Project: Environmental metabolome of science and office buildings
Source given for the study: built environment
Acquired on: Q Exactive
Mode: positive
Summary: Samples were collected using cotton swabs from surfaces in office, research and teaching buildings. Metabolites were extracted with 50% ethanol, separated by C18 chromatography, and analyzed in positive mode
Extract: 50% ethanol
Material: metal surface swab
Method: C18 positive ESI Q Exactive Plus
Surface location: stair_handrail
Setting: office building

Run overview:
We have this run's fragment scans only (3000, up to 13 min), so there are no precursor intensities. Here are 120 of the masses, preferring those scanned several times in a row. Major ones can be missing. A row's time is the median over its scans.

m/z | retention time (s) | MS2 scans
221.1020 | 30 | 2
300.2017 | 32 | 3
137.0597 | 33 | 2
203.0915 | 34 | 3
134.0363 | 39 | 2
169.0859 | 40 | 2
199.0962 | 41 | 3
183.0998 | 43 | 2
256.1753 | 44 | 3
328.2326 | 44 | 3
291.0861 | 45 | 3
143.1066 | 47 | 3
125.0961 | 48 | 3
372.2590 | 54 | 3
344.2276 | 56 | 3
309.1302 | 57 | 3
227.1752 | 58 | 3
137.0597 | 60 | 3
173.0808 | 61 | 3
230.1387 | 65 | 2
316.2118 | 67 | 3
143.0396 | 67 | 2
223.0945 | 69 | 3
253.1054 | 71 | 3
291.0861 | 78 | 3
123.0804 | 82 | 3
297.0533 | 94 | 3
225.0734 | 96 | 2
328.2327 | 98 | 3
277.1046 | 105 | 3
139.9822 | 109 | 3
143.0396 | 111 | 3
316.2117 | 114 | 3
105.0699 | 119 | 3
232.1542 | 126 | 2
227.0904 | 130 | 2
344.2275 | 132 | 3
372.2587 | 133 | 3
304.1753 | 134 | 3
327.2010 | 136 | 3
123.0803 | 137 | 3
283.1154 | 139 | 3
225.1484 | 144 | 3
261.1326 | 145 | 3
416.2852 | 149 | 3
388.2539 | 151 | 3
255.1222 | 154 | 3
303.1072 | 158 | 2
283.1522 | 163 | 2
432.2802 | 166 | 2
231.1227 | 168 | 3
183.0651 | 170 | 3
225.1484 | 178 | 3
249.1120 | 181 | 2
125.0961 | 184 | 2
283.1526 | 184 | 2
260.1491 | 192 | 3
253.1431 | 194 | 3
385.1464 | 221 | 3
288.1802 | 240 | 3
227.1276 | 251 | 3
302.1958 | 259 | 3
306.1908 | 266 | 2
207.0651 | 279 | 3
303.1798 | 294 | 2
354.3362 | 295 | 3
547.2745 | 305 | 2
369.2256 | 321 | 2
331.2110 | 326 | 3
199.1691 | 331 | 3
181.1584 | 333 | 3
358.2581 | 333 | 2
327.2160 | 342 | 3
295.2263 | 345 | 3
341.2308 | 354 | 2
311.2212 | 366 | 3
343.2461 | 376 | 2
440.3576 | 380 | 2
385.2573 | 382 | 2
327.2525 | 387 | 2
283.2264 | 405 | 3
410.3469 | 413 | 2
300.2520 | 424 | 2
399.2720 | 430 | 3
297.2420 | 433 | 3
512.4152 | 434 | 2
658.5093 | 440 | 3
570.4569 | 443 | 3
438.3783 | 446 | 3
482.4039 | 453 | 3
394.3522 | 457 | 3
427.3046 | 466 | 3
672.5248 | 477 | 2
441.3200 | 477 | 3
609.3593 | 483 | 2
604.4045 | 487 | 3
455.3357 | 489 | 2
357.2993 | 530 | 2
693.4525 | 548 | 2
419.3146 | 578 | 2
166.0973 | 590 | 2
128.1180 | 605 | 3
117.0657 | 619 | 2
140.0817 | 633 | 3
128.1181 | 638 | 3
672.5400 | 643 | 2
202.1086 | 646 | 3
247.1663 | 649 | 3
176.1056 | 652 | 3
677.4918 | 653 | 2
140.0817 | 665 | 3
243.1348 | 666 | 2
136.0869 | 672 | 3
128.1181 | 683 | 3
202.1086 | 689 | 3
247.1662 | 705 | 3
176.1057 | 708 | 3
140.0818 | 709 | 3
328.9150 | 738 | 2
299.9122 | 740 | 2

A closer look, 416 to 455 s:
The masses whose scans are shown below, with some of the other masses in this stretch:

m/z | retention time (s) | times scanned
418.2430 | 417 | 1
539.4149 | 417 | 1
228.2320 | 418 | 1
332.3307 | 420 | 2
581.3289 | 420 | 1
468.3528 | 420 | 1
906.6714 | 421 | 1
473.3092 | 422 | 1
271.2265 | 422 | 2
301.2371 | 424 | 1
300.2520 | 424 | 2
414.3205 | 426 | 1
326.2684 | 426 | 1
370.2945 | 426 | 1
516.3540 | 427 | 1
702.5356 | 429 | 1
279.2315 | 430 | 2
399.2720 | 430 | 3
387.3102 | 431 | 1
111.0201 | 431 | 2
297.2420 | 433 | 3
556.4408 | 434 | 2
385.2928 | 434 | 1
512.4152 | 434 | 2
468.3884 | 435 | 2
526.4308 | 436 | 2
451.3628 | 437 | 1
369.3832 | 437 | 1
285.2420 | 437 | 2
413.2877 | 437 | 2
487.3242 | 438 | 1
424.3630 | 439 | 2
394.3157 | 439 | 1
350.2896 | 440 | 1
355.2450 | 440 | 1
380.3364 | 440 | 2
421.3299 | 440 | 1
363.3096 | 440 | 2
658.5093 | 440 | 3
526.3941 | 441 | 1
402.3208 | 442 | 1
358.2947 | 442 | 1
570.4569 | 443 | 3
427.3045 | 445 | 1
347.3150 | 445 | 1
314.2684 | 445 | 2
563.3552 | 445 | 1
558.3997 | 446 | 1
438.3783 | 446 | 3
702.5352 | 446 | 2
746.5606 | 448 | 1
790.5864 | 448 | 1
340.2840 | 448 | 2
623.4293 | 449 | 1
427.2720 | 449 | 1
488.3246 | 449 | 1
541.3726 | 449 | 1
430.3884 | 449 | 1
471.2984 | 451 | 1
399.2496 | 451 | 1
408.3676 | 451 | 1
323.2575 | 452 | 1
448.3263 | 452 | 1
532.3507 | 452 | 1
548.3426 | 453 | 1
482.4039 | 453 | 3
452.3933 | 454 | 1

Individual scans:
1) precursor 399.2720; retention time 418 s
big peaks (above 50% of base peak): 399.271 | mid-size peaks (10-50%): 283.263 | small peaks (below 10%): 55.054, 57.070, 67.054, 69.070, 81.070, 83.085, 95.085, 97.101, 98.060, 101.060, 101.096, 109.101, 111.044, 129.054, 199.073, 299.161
Small ions: 129.054 C6H9O3+, 111.044 C6H7O2+, 109.101 C8H13+, 101.096 C6H13O+, 101.060 C5H9O2+, 98.060 C5H8NO+, 97.101 C7H13+, 95.085 C7H11+, 83.085 C6H11+, 81.070 C6H9+, 69.070 C5H9+, 67.054 C5H7+, 57.070 C4H9+, 55.054 C4H7+.

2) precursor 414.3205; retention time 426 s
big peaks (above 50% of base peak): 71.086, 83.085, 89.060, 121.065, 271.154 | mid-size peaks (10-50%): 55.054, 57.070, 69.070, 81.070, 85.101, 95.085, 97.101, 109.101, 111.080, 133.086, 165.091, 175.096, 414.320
The ion is C23H44NO5+. Confidence 0.93.
Assigned peaks: 55.054 C4H7+; 57.070 C4H9+; 69.070 C5H9+; 71.086 C5H11+; 81.070 C6H9+; 83.085 C6H11+; 85.101 C6H13+; 95.085 C7H11+; 97.101 C7H13+; 109.101 C8H13+; 111.080 C7H11O+; 121.065 C8H9O+; 165.091 C10H13O2+; 175.096 C8H15O4+; 271.154 C14H23O5+; 414.320 precursor

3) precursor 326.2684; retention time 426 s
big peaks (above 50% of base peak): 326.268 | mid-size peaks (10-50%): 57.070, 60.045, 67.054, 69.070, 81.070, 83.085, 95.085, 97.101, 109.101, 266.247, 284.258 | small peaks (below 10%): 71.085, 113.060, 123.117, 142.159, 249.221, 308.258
The ion is C19H36NO3+. Confidence 0.99.
Assigned peaks: 57.070 C4H9+; 60.045 C2H6NO+; 67.054 C5H7+; 69.070 C5H9+; 71.085 C5H11+; 81.070 C6H9+; 83.085 C6H11+; 95.085 C7H11+; 97.101 C7H13+; 109.101 C8H13+; 113.060 C6H9O2+; 123.117 C9H15+; 142.159 C9H20N+; 249.221 C17H29O+ (C2H7NO2 lost); 266.247 C17H32NO+ (C2H4O2 lost); 284.258 C17H34NO2+ (C2H2O lost); 308.258 C19H34NO2+ (H2O lost); 326.268 precursor

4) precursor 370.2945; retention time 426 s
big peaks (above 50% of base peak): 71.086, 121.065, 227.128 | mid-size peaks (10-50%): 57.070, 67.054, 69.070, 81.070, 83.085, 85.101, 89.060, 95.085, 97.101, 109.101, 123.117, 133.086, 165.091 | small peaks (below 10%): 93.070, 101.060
C21H40NO4+; most likely C21H36O4 as [M+NH4]+. No structure assigned. A better scan would help confirm this. Confidence 0.85.
Assigned peaks: 57.070 C4H9+; 67.054 C5H7+; 69.070 C5H9+; 71.086 C5H11+; 81.070 C6H9+; 83.085 C6H11+; 85.101 C6H13+; 93.070 C7H9+; 95.085 C7H11+; 97.101 C7H13+; 101.060 C5H9O2+; 109.101 C8H13+; 121.065 C8H9O+; 123.117 C9H15+; 165.091 C10H13O2+; 227.128 C12H19O4+

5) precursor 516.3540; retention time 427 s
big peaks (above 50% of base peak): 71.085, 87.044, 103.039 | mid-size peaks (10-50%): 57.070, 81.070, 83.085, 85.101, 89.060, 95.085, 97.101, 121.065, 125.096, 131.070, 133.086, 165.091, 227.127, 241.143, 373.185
[M+NH4]+ of C27H46O8; a weak lead is CCCCCCCCCc1ccc(OCCOCCOCCOCCOCCOCC(=O)O)cc1 or something close to it. Confidence 0.50.
Candidates for C27H46O8 [M+NH4]+, with the chance of each: CCCCCCCCCc1ccc(OCCOCCOCCOCCOCCOCC(=O)O)cc1 34%; CCCCCCC(C)(C)c1ccc(OCCOCCOCCOCCOCCOCC(=O)O)cc1 (in silico) 3%; other 63%
Assigned peaks: 57.070 C4H9+; 71.085 C5H11+; 81.070 C6H9+; 83.085 C6H11+; 85.101 C6H13+; 87.044 C4H7O2+; 95.085 C7H11+; 97.101 C7H13+; 103.039 C4H7O3+; 121.065 C8H9O+; 125.096 C8H13O+; 131.070 C6H11O3+; 165.091 C10H13O2+; 227.127 C12H19O4+; 241.143 C13H21O4+; 373.185 C18H29O8+

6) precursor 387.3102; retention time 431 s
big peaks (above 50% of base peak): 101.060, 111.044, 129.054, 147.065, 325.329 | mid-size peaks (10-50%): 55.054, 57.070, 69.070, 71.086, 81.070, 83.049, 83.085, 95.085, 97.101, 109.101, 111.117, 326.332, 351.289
Best ion formula, uncertain: C22H43O5+. Confidence 0.53.
Assigned peaks: 55.054 C4H7+; 57.070 C4H9+; 69.070 C5H9+; 71.086 C5H11+; 81.070 C6H9+; 83.049 C5H7O+; 83.085 C6H11+; 95.085 C7H11+; 97.101 C7H13+; 101.060 C5H9O2+; 109.101 C8H13+; 111.044 C6H7O2+; 111.117 C8H15+; 129.054 C6H9O3+; 147.065 C6H11O4+; 351.289 C22H39O3+ (2 H2O lost)

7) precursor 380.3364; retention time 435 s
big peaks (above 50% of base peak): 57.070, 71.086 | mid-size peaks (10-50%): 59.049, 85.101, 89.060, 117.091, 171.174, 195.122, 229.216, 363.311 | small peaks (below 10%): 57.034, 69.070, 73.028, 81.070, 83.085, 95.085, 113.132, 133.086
C20H46NO5+; most likely C20H42O5 as [M+NH4]+. No structure assigned. Confidence 0.93. Likely class: Organooxygen compounds.
Assigned peaks: 57.070 C4H9+; 59.049 C3H7O+; 69.070 C5H9+; 71.086 C5H11+; 73.028 C3H5O2+; 81.070 C6H9+; 83.085 C6H11+; 85.101 C6H13+; 95.085 C7H11+; 113.132 C8H17+; 117.091 C6H13O2+; 171.174 C11H23O+; 195.122 C8H19O5+; 363.311 C20H43O5+ (NH3 lost)

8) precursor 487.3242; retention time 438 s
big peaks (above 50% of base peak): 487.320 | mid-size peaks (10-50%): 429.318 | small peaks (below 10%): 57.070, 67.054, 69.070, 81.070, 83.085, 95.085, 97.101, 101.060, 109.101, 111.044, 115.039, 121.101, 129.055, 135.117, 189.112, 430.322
Candidate ion formulas, none certain: C24H48NaO8+ 0.58. Top candidate: [M+Na]+ of C24H48O8. Under C24H48NaO8+: assigned product ions: 429.318 C22H46NaO6+, 189.112 C9H17O4+, 135.117 C10H15+, 129.055 C6H9O3+, 121.101 C9H13+, 115.039 C5H7O3+, 111.044 C6H7O2+, 109.101 C8H13+, 101.060 C5H9O2+, 97.101 C7H13+, 95.085 C7H11+, 83.085 C6H11+, 81.070 C6H9+, 69.070 C5H9+, 67.054 C5H7+, 57.070 C4H9+.

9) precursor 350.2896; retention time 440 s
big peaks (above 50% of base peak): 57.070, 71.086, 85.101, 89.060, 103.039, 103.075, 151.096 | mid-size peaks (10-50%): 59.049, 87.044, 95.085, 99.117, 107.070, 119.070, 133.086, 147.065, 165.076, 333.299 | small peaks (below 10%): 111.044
C18H40NO5+; most likely C18H36O5 as [M+NH4]+. No structure assigned. Confidence 0.98.
Assigned peaks: 57.070 C4H9+; 59.049 C3H7O+; 71.086 C5H11+; 85.101 C6H13+; 87.044 C4H7O2+; 95.085 C7H11+; 99.117 C7H15+; 103.039 C4H7O3+; 103.075 C5H11O2+; 107.070 C4H11O3+; 111.044 C6H7O2+; 119.070 C5H11O3+; 147.065 C6H11O4+; 151.096 C6H15O4+; 165.076 C6H13O5+

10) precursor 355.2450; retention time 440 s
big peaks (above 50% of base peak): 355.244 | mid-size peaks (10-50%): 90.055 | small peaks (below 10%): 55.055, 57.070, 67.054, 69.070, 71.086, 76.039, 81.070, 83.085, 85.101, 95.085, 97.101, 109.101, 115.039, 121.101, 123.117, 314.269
Appears at about the same time as scan 9, and together they fit one molecule, C18H36O5, as [M+NH4]+ there and [M+Na]+ here. The ion is then C18H36NaO5+.
Assigned peaks: 55.055 C4H7+; 57.070 C4H9+; 67.054 C5H7+; 69.070 C5H9+; 71.086 C5H11+; 81.070 C6H9+; 83.085 C6H11+; 85.101 C6H13+; 95.085 C7H11+; 97.101 C7H13+; 109.101 C8H13+; 115.039 C5H7O3+; 121.101 C9H13+; 123.117 C9H15+; 355.244 precursor

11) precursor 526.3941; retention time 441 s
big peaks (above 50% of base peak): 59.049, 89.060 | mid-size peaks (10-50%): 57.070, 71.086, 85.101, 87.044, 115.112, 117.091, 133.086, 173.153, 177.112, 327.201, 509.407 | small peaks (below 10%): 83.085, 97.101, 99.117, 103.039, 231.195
C26H56NO9+; most likely C26H52O9 as [M+NH4]+. No structure assigned. Confidence 0.98.
Assigned peaks: 57.070 C4H9+; 59.049 C3H7O+; 71.086 C5H11+; 83.085 C6H11+; 85.101 C6H13+; 87.044 C4H7O2+; 89.060 C4H9O2+; 97.101 C7H13+; 103.039 C4H7O3+; 115.112 C7H15O+; 117.091 C6H13O2+; 133.086 C6H13O3+; 173.153 C10H21O2+; 177.112 C8H17O4+; 327.201 C14H31O8+

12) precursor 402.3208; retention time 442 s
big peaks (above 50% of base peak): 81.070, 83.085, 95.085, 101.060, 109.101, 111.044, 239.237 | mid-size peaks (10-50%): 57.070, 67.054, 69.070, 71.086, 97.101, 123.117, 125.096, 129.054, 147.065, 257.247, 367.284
C22H44NO5+; most likely C22H40O5 as [M+NH4]+. No structure assigned. Confidence 0.99.
Assigned peaks: 57.070 C4H9+; 67.054 C5H7+; 69.070 C5H9+; 71.086 C5H11+; 81.070 C6H9+; 83.085 C6H11+; 95.085 C7H11+; 97.101 C7H13+; 101.060 C5H9O2+; 109.101 C8H13+; 111.044 C6H7O2+; 123.117 C9H15+; 125.096 C8H13O+; 129.054 C6H9O3+; 147.065 C6H11O4+; 239.237 C16H31O+; 257.247 C16H33O2+; 367.284 C22H39O4+ (H2O + NH3 lost)

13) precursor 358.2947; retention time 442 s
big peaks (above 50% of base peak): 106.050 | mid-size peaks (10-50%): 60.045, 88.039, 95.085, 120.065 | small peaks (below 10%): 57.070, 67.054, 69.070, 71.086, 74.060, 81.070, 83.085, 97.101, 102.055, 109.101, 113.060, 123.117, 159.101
The ion is C20H40NO4+. Confidence 1.00. Likely class: Carboxylic acids and derivatives.
Assigned peaks: 57.070 C4H9+; 60.045 C2H6NO+; 67.054 C5H7+; 69.070 C5H9+; 71.086 C5H11+; 74.060 C3H8NO+; 81.070 C6H9+; 83.085 C6H11+; 88.039 C3H6NO2+; 95.085 C7H11+; 97.101 C7H13+; 102.055 C4H8NO2+; 106.050 C3H8NO3+; 109.101 C8H13+; 120.065 C4H10NO3+; 159.101 C8H15O3+

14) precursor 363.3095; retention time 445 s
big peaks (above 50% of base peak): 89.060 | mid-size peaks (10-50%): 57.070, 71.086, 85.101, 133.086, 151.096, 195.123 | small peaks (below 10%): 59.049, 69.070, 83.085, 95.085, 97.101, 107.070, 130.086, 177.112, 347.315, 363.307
Appears at about the same time as scan 7, and the two masses fit one molecule, C20H42O5, as [M+NH4]+ there and [M+H]+ here. So this ion is probably C20H43O5+.
Assigned peaks: 57.070 C4H9+; 71.086 C5H11+; 85.101 C6H13+; 107.070 C4H11O3+; 151.096 C6H15O4+; 195.123 C8H19O5+; 363.307 precursor

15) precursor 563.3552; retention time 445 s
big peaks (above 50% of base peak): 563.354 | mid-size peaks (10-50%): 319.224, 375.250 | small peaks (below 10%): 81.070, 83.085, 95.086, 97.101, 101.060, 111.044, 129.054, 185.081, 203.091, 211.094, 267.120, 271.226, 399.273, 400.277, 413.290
Best ion formula, uncertain: C30H52NaO8+. Confidence 0.69.
Assigned peaks: 81.070 C6H9+; 83.085 C6H11+; 95.086 C7H11+; 97.101 C7H13+; 101.060 C5H9O2+; 111.044 C6H7O2+; 129.054 C6H9O3+; 185.081 C9H13O4+; 203.091 C9H15O5+; 211.094 C9H16NaO4+; 267.120 C12H20NaO5+; 271.226 C16H31O3+; 319.224 C18H32NaO3+; 375.250 C21H36NaO4+; 399.273 C22H39O6+; 413.290 C23H41O6+; 563.354 precursor

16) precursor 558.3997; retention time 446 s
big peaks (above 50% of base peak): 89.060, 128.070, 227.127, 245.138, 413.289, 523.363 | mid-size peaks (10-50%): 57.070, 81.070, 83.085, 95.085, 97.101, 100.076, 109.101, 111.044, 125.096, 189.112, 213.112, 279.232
The ion is C30H56NO8+. Confidence 0.99.
Assigned peaks: 57.070 C4H9+; 81.070 C6H9+; 83.085 C6H11+; 95.085 C7H11+; 97.101 C7H13+; 109.101 C8H13+; 111.044 C6H7O2+; 125.096 C8H13O+; 189.112 C9H17O4+; 213.112 C11H17O4+; 227.127 C12H19O4+; 245.138 C12H21O5+; 279.232 C18H31O2+; 413.289 C23H41O6+; 523.363 C30H51O7+ (H2O + NH3 lost)

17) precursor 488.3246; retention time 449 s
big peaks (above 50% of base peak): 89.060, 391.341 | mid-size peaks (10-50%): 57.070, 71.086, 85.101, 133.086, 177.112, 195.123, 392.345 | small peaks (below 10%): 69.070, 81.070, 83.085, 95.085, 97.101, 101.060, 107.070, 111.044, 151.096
Likely CCCCCCCCCCCCCCOCCOCCOCCOCCOS(=O)(=O)O or a close isomer (C22H46O8S, [M+NH4]+). Confidence 0.72.
Assigned peaks: 57.070 C4H9+; 69.070 C5H9+; 71.086 C5H11+; 81.070 C6H9+; 83.085 C6H11+; 85.101 C6H13+; 89.060 C4H9O2+; 95.085 C7H11+; 97.101 C7H13+; 101.060 C5H9O2+; 107.070 C4H11O3+; 111.044 C6H7O2+; 133.086 C6H13O3+; 151.096 C6H15O4+; 177.112 C8H17O4+; 195.123 C8H19O5+; 391.341 C22H47O5+ (H3NO3S lost)

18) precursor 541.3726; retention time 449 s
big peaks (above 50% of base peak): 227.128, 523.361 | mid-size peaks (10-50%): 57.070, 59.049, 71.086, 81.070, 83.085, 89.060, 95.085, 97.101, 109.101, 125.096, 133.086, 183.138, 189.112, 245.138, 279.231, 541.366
Best ion formula, uncertain: C30H53O8+. Confidence 0.56.
Assigned peaks: 57.070 C4H9+; 59.049 C3H7O+; 71.086 C5H11+; 81.070 C6H9+; 83.085 C6H11+; 95.085 C7H11+; 97.101 C7H13+; 109.101 C8H13+; 125.096 C8H13O+; 183.138 C11H19O2+; 189.112 C9H17O4+; 227.128 C12H19O4+; 245.138 C12H21O5+; 279.231 C18H31O2+; 523.361 C30H51O7+ (H2O lost)

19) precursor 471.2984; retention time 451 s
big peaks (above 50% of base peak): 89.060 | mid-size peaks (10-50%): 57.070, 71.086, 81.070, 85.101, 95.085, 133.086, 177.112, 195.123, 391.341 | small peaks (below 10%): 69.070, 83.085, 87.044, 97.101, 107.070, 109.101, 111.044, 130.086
Appears at about the same time as scan 17, and the two masses fit one molecule, C22H46O8S, as [M+NH4]+ there and [M+H]+ here. That would make the ion C22H47O8S+.
Candidates for C22H46O8S [M+H]+, with the chance of each: CCCCCCCCCCCCCCOCCOCCOCCOCCOS(=O)(=O)O 49%; other 51%
Assigned peaks: 57.070 C4H9+; 69.070 C5H9+; 71.086 C5H11+; 81.070 C6H9+; 83.085 C6H11+; 85.101 C6H13+; 87.044 C4H7O2+; 89.060 C4H9O2+; 95.085 C7H11+; 97.101 C7H13+; 107.070 C4H11O3+; 109.101 C8H13+; 111.044 C6H7O2+; 133.086 C6H13O3+; 177.112 C8H17O4+; 195.123 C8H19O5+; 391.341 C22H47O5+ (SO3 lost)

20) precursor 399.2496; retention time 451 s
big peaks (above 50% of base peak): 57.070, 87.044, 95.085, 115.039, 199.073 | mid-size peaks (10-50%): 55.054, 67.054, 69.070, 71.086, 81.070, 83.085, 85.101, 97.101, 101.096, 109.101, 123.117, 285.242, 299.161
Tentatively Tri(butoxyethyl)phosphate, CCCCOCCOP(=O)(OCCOCCCC)OCCOCCCC (C18H39O7P, [M+H]+). Confidence 0.64.
Candidates for C18H39O7P [M+H]+, with the chance of each: Tri(butoxyethyl)phosphate, CCCCOCCOP(=O)(OCCOCCCC)OCCOCCCC 64%; tris[2-(2-methylpropoxy)ethyl] phosphate, CC(C)COCCOP(=O)(OCCOCC(C)C)OCCOCC(C)C 3%; tris(2-butan-2-yloxyethyl) phosphate, CCC(C)OCCOP(=O)(OCCOC(C)CC)OCCOC(C)CC 3%; other 30%
Assigned peaks: 55.054 C4H7+; 57.070 C4H9+; 67.054 C5H7+; 69.070 C5H9+; 71.086 C5H11+; 81.070 C6H9+; 83.085 C6H11+; 85.101 C6H13+; 87.044 C4H7O2+; 95.085 C7H11+; 97.101 C7H13+; 101.096 C6H13O+; 109.101 C8H13+; 115.039 C5H7O3+; 123.117 C9H15+; 199.073 C6H16O5P+; 285.242 C17H33O3+; 299.161 C12H28O6P+

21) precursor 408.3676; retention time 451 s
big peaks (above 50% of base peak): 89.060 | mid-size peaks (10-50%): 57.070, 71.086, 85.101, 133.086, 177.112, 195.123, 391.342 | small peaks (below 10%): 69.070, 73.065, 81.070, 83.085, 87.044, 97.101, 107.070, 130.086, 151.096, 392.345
[M+NH4]+ of C22H46O5; a weak lead is 2-[2-[2-(2-tetradecoxyethoxy)ethoxy]ethoxy]ethanol, CCCCCCCCCCCCCCOCCOCCOCCOCCO or something close to it. Confidence 0.67. Likely class: Organooxygen compounds.
Assigned peaks: 57.070 C4H9+; 71.086 C5H11+; 85.101 C6H13+; 87.044 C4H7O2+; 97.101 C7H13+; 107.070 C4H11O3+; 151.096 C6H15O4+; 195.123 C8H19O5+; 391.342 C22H47O5+ (NH3 lost)

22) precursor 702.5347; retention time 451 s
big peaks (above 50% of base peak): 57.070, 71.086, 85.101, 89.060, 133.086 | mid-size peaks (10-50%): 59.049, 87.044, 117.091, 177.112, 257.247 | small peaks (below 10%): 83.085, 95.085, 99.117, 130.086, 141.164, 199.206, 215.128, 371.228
C35H76NO12+; most likely C35H72O12 as [M+NH4]+. No structure assigned. Confidence 0.77. Likely class: Organooxygen compounds.
Candidates for C35H72O12 [M+NH4]+, with the chance of each: CCCCCCCCCCOCC(C)OCC(C)OCC(C)OCCOCCOCCOCCOCCOCCOCCOCCO (in silico) 15%; CCCCCCCCCCCCCOCCOCCOCCOCCOCCOCCOCCOCCOCCOCCOCCO 4%; other 81%
Assigned peaks: 57.070 C4H9+; 59.049 C3H7O+; 71.086 C5H11+; 83.085 C6H11+; 85.101 C6H13+; 87.044 C4H7O2+; 89.060 C4H9O2+; 95.085 C7H11+; 99.117 C7H15+; 117.091 C6H13O2+; 133.086 C6H13O3+; 141.164 C10H21+; 177.112 C8H17O4+; 199.206 C13H27O+; 215.128 C11H19O4+; 257.247 C16H33O2+; 371.228 C16H35O9+

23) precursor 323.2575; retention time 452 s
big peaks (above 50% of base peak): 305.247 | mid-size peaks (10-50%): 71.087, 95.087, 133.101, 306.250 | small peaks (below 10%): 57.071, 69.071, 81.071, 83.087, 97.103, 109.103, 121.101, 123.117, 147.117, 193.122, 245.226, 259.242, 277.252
The ion is C20H35O3+. Confidence 1.00.
Assigned peaks: 121.101 C9H13+; 123.117 C9H15+; 133.101 C10H13+; 147.117 C11H15+; 193.122 C12H17O2+; 245.226 C18H29+ (C2H6O3 lost); 259.242 C19H31+ (CH2O2 + H2O lost); 277.252 C19H33O+ (CH2O2 lost); 305.247 C20H33O2+ (H2O lost)

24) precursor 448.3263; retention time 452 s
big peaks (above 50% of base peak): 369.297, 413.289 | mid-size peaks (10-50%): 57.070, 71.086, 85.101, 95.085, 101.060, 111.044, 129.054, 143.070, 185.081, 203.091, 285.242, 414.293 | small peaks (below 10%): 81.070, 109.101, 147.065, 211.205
Best ion formula, uncertain: C23H46NO7+. Another ion of the same compound would help confirm this. Confidence 0.66.
Assigned peaks: 57.070 C4H9+; 71.086 C5H11+; 81.070 C6H9+; 85.101 C6H13+; 95.085 C7H11+; 101.060 C5H9O2+; 109.101 C8H13+; 111.044 C6H7O2+; 129.054 C6H9O3+; 143.070 C7H11O3+; 147.065 C6H11O4+; 185.081 C9H13O4+; 203.091 C9H15O5+; 211.205 C14H27O+; 285.242 C17H33O3+; 413.289 C23H41O6+ (H2O + NH3 lost)

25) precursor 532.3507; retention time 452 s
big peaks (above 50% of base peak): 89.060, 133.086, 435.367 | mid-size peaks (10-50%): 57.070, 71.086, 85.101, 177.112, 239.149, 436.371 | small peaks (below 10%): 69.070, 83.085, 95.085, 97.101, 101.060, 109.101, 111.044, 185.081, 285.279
[M+NH4]+ of C24H50O9S; a weak lead is CCCCCCCCCCCCCCOCCOCCOCCOCCOCCOS(=O)(=O)O or something close to it. Confidence 0.67. Likely class: Organic sulfuric acids and derivatives.
Assigned peaks: 57.070 C4H9+; 69.070 C5H9+; 71.086 C5H11+; 83.085 C6H11+; 85.101 C6H13+; 89.060 C4H9O2+; 95.085 C7H11+; 97.101 C7H13+; 101.060 C5H9O2+; 109.101 C8H13+; 111.044 C6H7O2+; 133.086 C6H13O3+; 177.112 C8H17O4+; 185.081 C9H13O4+; 239.149 C10H23O6+; 285.279 C18H37O2+; 435.367 C24H51O6+ (H3NO3S lost)

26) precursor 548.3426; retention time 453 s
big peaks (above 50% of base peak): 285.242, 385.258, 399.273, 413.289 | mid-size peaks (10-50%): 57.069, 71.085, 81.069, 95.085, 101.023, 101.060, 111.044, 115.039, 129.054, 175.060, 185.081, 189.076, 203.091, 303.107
Best ion formula, uncertain: C27H50NO10+. Confidence 0.86.
Assigned peaks: 57.069 C4H9+; 71.085 C5H11+; 81.069 C6H9+; 95.085 C7H11+; 101.023 C4H5O3+; 101.060 C5H9O2+; 111.044 C6H7O2+; 115.039 C5H7O3+; 129.054 C6H9O3+; 175.060 C7H11O5+; 185.081 C9H13O4+; 189.076 C8H13O5+; 203.091 C9H15O5+; 285.242 C17H33O3+; 303.107 C13H19O8+; 385.258 C21H37O6+; 399.273 C22H39O6+; 413.289 C23H41O6+

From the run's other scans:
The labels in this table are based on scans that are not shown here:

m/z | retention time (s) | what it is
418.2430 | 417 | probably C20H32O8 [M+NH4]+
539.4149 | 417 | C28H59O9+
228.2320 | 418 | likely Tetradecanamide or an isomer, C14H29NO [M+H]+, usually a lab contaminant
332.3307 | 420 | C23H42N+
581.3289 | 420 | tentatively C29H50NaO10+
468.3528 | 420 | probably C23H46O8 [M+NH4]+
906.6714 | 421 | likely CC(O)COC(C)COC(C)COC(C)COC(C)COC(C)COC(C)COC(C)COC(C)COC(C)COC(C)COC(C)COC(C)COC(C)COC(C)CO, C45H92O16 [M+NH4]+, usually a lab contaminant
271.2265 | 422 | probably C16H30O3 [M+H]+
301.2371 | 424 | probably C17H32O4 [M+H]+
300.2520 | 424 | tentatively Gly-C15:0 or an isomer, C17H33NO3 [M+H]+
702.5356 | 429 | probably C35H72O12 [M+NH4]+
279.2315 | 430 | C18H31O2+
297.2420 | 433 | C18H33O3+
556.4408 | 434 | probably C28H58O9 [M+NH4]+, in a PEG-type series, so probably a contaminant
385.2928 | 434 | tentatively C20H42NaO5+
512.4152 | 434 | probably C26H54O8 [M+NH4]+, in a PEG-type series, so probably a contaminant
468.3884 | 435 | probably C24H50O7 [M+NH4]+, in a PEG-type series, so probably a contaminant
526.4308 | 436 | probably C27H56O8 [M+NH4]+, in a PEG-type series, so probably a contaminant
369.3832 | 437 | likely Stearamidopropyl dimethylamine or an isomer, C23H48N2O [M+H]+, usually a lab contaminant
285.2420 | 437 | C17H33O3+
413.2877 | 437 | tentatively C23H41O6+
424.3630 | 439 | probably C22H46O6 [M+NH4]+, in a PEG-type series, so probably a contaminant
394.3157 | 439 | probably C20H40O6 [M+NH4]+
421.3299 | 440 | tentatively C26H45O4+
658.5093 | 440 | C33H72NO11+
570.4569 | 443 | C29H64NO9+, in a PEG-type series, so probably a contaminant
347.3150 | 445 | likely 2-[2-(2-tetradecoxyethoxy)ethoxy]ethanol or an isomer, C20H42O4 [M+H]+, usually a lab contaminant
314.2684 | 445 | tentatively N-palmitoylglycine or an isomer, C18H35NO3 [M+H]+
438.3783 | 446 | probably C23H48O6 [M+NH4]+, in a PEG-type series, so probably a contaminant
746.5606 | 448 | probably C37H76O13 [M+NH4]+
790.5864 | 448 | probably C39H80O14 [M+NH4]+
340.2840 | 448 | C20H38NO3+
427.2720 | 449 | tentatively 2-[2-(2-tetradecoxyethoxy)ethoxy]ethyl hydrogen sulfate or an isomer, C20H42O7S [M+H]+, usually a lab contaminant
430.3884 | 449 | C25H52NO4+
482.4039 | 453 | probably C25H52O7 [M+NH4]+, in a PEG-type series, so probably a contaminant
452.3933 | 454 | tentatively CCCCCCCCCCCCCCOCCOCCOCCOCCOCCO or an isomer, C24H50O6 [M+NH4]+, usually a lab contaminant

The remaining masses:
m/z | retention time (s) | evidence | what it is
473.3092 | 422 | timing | probably [M+Na]+ of the molecule that gives 468.3528 (C23H46O8)
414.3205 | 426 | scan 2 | C23H44NO5+
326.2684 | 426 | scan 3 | C19H36NO3+
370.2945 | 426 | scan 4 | probably C21H36O4 [M+NH4]+
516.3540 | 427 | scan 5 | tentatively CCCCCCCCCc1ccc(OCCOCCOCCOCCOCCOCC(=O)O)cc1 or an isomer, C27H46O8 [M+NH4]+, usually a lab contaminant
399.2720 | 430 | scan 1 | not assigned
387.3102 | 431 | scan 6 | tentatively C22H43O5+
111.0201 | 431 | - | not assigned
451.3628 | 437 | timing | probably [M+H]+ of the molecule that gives 468.3884 (C24H50O7), in a PEG-type series, so probably a contaminant
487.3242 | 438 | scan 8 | not assigned
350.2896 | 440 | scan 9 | probably C18H36O5 [M+NH4]+
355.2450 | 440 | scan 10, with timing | probably [M+Na]+ of the molecule that gives 350.2896 (C18H36O5)
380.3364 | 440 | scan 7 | probably C20H42O5 [M+NH4]+, in a PEG-type series, so probably a contaminant
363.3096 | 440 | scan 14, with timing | probably [M+H]+ of the molecule that gives 380.3364 (C20H42O5), in a PEG-type series, so probably a contaminant
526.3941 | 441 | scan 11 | probably C26H52O9 [M+NH4]+
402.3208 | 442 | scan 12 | probably C22H40O5 [M+NH4]+
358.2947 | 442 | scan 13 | C20H40NO4+
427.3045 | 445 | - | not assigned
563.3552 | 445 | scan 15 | tentatively C30H52NaO8+
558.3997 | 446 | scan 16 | C30H56NO8+
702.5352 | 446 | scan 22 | probably C35H72O12 [M+NH4]+
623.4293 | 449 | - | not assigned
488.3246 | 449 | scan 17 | likely CCCCCCCCCCCCCCOCCOCCOCCOCCOS(=O)(=O)O or an isomer, C22H46O8S [M+NH4]+, usually a lab contaminant
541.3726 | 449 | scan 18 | tentatively C30H53O8+
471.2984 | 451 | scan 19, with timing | probably [M+H]+ of the molecule that gives 488.3246 (likely CCCCCCCCCCCCCCOCCOCCOCCOCCOS(=O)(=O)O or an isomer), usually a lab contaminant
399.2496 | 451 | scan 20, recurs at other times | tentatively Tri(butoxyethyl)phosphate, C18H39O7P [M+H]+, usually a lab contaminant (perhaps background, or a peak's tail)
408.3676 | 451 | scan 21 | tentatively 2-[2-[2-(2-tetradecoxyethoxy)ethoxy]ethoxy]ethanol or an isomer, C22H46O5 [M+NH4]+, usually a lab contaminant
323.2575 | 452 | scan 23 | C20H35O3+
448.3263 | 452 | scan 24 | tentatively C23H46NO7+
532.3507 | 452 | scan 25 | tentatively CCCCCCCCCCCCCCOCCOCCOCCOCCOCCOS(=O)(=O)O or an isomer, C24H50O9S [M+NH4]+, usually a lab contaminant
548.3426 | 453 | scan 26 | tentatively C27H50NO10+

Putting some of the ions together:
- At 420 s, 2 masses probably come from one molecule, C23H46O8: 468.3528 [M+NH4]+ and 473.3092 [M+Na]+.
- At 435 s, 2 masses probably come from one molecule, C24H50O7, in a PEG-type series, so probably a contaminant: 468.3884 [M+NH4]+ and 451.3628 [M+H]+.
- At 440 s, 2 masses probably come from one molecule, C18H36O5: 350.2896 [M+NH4]+ and 355.2450 [M+Na]+.
- At 440 s, 2 masses probably come from one molecule, C20H42O5, in a PEG-type series, so probably a contaminant: 380.3364 [M+NH4]+ and 363.3096 [M+H]+.
- At 449 s, 2 masses probably come from one molecule, likely CCCCCCCCCCCCCCOCCOCCOCCOCCOS(=O)(=O)O or an isomer (C22H46O8S), usually a lab contaminant: 488.3246 [M+NH4]+ and 471.2984 [M+H]+.